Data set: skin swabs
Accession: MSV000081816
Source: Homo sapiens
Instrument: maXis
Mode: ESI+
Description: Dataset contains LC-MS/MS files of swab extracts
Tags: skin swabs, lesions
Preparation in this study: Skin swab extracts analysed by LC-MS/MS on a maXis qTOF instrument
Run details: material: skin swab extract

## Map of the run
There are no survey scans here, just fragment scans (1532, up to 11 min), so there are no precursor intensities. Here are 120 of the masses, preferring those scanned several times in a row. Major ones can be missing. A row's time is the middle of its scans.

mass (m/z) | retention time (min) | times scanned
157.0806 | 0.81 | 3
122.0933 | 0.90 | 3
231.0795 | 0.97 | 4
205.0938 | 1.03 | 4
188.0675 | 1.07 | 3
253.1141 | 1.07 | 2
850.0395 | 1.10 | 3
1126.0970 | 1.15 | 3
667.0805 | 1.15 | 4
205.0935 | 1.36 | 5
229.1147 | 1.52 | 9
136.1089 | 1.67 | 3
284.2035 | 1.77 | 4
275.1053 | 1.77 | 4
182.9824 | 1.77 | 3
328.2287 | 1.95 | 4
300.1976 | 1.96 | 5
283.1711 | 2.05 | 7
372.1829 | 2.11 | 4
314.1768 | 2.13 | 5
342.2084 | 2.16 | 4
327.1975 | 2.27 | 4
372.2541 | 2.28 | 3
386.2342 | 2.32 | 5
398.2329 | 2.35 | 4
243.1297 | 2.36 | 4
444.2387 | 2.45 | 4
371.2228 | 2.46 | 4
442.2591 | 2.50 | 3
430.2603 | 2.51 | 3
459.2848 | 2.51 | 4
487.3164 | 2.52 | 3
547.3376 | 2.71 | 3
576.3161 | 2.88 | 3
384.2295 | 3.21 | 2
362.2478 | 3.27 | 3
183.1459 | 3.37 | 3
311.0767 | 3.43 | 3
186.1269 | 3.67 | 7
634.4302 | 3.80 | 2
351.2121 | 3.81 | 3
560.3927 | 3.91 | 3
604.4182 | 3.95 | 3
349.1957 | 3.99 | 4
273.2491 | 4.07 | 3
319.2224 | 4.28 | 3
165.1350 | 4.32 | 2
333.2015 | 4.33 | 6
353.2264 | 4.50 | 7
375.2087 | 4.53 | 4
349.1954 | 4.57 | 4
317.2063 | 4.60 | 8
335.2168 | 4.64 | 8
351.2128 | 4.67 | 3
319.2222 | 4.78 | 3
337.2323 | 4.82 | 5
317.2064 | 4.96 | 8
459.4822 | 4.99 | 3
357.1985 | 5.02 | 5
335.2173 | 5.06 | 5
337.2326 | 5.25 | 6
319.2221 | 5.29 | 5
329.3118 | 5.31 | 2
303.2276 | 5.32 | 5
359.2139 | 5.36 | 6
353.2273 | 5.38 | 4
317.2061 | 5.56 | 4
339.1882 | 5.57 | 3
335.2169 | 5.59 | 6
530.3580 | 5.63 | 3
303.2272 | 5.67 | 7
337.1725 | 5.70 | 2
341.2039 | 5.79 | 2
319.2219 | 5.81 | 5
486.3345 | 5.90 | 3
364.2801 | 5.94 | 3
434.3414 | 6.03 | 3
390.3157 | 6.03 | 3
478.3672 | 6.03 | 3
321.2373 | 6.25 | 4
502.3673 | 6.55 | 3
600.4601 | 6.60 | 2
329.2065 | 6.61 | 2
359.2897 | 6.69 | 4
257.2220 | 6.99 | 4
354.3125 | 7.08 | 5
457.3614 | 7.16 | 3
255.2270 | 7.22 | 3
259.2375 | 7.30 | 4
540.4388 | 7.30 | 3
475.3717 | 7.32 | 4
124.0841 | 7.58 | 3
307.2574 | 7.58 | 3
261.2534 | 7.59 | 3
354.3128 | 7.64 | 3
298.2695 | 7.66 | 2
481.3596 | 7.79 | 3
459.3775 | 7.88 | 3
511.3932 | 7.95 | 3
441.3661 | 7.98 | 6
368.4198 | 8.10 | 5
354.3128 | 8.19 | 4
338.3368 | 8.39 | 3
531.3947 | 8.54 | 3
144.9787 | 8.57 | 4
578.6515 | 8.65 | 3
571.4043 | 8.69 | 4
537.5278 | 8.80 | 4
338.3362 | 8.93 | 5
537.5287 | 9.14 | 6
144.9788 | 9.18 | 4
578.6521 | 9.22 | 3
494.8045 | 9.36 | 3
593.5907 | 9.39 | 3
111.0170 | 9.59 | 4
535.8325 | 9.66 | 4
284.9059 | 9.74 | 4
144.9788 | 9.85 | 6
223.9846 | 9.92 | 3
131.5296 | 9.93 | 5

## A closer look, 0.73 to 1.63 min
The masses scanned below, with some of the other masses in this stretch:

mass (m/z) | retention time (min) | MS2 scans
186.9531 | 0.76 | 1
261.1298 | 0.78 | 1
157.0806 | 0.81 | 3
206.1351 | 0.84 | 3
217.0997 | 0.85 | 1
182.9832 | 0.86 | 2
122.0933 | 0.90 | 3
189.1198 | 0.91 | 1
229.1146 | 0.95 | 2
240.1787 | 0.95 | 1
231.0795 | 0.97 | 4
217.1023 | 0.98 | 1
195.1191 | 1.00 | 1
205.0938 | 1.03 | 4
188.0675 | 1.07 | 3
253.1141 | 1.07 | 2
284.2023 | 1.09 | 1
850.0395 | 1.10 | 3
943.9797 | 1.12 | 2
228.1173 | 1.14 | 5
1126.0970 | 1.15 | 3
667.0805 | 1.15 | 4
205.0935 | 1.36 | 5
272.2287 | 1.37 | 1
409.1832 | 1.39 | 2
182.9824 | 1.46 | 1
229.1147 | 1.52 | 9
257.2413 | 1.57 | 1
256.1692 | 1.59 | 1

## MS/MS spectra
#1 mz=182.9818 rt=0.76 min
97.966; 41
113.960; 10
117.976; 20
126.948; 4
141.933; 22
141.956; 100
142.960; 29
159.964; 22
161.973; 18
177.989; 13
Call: Likely inorganic or metal-containing ion. A better scan would help confirm this.

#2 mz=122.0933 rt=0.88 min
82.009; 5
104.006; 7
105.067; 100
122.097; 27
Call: Tentative composition C3H12N3O2+.
Peak assignments: m/z 105.067 C3H9N2O2+ loss of NH3

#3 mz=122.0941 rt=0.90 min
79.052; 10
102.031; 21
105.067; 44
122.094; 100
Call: Likely formula C6H13N ([M+Na]+, ion C6H13NNa+).
Candidates for C6H13N [M+Na]+, with the chance of each: CC1CCCCN1, p=0.26; hex-5-en-1-amine, C=CCCCCN, p=0.03; other, p=0.71

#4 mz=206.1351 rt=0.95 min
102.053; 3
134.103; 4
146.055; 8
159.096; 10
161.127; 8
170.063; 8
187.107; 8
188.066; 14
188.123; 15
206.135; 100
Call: Losses from the precursor: H2O to 188.123. Fragments with one fitting formula: 102.053 C4H8NO2+.

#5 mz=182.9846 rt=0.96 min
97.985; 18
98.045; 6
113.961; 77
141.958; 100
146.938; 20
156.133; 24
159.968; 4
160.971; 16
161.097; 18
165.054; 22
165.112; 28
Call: Likely inorganic or metal-containing ion. A better scan would help confirm this.

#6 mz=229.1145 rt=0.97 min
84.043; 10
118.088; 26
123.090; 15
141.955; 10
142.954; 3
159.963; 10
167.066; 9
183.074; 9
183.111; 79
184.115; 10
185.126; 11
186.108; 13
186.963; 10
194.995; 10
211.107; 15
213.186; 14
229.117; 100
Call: Losses from the precursor: HNCO to 186.108, CO2 to 185.126, CH2O2 to 183.111, C2H6O to 183.074.

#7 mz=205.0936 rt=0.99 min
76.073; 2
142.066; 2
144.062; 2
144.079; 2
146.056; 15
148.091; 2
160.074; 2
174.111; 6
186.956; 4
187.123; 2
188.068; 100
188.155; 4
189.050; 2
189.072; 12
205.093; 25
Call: Tentative composition C9H14N2NaO2+. Another ion of the same compound would help confirm this.
Peak assignments: m/z 146.056 C7H9NNaO+ loss of C2H5NO; m/z 188.068 C9H11NNaO2+ loss of NH3; m/z 205.093 C9H14N2NaO2+ precursor

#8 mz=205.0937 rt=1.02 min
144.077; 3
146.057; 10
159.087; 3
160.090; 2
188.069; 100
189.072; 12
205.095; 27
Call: Tentative composition C9H14N2NaO2+. Another ion of the same compound would help confirm this.
Peak assignments: m/z 146.057 C7H9NNaO+ loss of C2H5NO; m/z 188.069 C9H11NNaO2+ loss of NH3; m/z 205.095 C9H14N2NaO2+ precursor

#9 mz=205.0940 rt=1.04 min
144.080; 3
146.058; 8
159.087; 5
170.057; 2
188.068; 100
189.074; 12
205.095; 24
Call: Tentative composition C9H14N2NaO2+. Another ion of the same compound would help confirm this.
Peak assignments: m/z 146.058 C7H9NNaO+ loss of C2H5NO; m/z 159.087 C8H12N2Na+ loss of CH2O2; m/z 188.068 C9H11NNaO2+ loss of NH3; m/z 205.095 C9H14N2NaO2+ precursor

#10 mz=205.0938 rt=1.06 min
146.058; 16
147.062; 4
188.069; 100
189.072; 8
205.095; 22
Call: Formula candidates: C9H12F3N2+ 0.42; C9H14N2NaO2+ 0.25. Losses from the precursor: NH3 to 188.069.

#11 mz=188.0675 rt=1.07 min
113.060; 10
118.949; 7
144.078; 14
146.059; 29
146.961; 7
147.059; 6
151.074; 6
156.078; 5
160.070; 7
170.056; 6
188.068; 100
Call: Formula candidates: C9H11NNaO2+ 0.08. Losses from the precursor: H2O to 170.056, CO2 to 144.078.

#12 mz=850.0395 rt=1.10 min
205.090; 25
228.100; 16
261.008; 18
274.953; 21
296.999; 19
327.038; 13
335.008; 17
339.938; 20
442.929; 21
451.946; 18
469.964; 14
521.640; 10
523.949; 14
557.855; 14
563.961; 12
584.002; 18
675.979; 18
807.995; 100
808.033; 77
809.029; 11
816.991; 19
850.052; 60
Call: Losses from the precursor: C2H2O to 808.033, C3H6 to 807.995.

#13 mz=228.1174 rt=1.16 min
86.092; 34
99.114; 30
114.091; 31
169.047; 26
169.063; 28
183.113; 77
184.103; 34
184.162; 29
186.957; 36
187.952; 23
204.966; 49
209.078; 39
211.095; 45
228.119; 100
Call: Ion formula C9H19NNaO4+; adduct and structure open. Another ion of the same compound would help confirm this.

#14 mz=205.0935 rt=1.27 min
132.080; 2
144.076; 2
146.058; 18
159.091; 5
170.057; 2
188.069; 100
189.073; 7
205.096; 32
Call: Tentative composition C6H13N4O4+. May be an in-source fragment.

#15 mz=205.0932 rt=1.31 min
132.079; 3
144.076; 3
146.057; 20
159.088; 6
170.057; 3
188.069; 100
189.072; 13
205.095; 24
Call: Formula candidates: C9H14N2NaO2+ 0.22; C9H12F3N2+ 0.19.

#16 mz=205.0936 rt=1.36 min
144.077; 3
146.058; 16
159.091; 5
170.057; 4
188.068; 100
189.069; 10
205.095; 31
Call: Formula candidates: C9H14N2NaO2+ 0.27; C9H12F3N2+ 0.20. Losses from the precursor: NH3 to 188.068.

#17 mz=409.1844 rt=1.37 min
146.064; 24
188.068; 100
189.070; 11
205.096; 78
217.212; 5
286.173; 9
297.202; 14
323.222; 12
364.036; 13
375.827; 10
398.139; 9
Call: Tentative composition C22H25N4O4+. A better scan would help confirm this.
Peak assignments: m/z 188.068 C6H10N3O4+; m/z 205.096 C11H13N2O2+

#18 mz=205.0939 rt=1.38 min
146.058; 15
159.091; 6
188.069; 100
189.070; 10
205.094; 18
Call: Formula candidates: C9H12F3N2+ 0.25; C9H14N2NaO2+ 0.25. Losses from the precursor: NH3 to 188.069.

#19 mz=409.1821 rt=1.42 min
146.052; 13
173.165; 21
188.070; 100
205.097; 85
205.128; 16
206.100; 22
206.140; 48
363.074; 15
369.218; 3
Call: Tentative composition C22H25N4O4+.
Peak assignments: m/z 188.070 C11H10NO2+; m/z 205.097 C11H13N2O2+; m/z 205.128 C7H17N4O3+

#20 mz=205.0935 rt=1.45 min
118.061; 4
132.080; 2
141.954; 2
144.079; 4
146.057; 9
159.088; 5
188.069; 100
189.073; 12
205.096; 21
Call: Formula candidates: C9H12F3N2+ 0.21; C9H14N2NaO2+ 0.16.

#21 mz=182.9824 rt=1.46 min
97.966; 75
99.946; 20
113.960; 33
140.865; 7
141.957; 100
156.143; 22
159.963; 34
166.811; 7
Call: Likely inorganic or metal-containing ion. A better scan would help confirm this.

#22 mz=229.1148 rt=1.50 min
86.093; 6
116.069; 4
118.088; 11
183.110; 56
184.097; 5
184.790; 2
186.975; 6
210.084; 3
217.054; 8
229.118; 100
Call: Losses from the precursor: CH2O2 to 183.110. Fragments with one fitting formula: 118.088 C5H12NO2+, 116.069 C5H10NO2+.

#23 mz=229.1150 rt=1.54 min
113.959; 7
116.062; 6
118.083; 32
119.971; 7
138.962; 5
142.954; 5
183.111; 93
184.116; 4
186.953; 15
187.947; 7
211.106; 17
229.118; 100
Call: Losses from the precursor: H2O to 211.106, CH2O2 to 183.111.

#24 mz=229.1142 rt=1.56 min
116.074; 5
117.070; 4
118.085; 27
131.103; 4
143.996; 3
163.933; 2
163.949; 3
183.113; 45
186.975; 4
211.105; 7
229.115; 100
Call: Losses from the precursor: H2O to 211.105. Fragments with one fitting formula: 118.085 C5H12NO2+.

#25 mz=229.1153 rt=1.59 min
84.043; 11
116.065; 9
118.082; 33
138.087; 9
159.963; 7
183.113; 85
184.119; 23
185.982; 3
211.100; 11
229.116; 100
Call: Likely formula C10H16N2O4 ([M+H]+, ion C10H17N2O4+). A better scan would help confirm this.
Candidates for C10H16N2O4 [M+H]+, with the chance of each: Pyroglutamylvaline, CC(C)C(NC(=O)C1CCC(=O)N1)C(=O)O, p=0.10; other, p=0.90
Peak assignments: m/z 84.043 C4H6NO+; m/z 183.113 C9H15N2O2+ loss of CH2O2; m/z 229.116 C10H17N2O4+ precursor

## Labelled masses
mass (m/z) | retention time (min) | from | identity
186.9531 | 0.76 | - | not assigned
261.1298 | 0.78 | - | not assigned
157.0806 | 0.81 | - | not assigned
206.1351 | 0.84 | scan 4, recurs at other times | not assigned (perhaps background, or a peak's tail)
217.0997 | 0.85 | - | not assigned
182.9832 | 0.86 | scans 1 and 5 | probably an inorganic or metal-containing ion
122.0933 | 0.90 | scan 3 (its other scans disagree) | probably C6H13N [M+Na]+
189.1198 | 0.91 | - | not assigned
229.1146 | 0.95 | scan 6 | not assigned
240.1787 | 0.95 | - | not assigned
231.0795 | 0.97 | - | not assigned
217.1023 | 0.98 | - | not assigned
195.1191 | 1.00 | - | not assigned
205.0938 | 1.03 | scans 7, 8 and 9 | tentatively C9H14N2NaO2+
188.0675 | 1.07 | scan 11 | not assigned
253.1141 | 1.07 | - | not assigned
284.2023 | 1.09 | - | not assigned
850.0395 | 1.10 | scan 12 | not assigned
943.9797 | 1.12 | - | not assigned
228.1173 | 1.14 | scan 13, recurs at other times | probably C9H19NNaO4+ (perhaps background, or a peak's tail)
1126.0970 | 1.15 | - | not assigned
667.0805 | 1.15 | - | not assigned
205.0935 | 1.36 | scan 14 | tentatively C6H13N4O4+
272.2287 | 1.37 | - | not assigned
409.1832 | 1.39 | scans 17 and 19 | tentatively C22H25N4O4+
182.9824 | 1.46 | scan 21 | probably an inorganic or metal-containing ion
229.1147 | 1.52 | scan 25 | probably C10H16N2O4 [M+H]+
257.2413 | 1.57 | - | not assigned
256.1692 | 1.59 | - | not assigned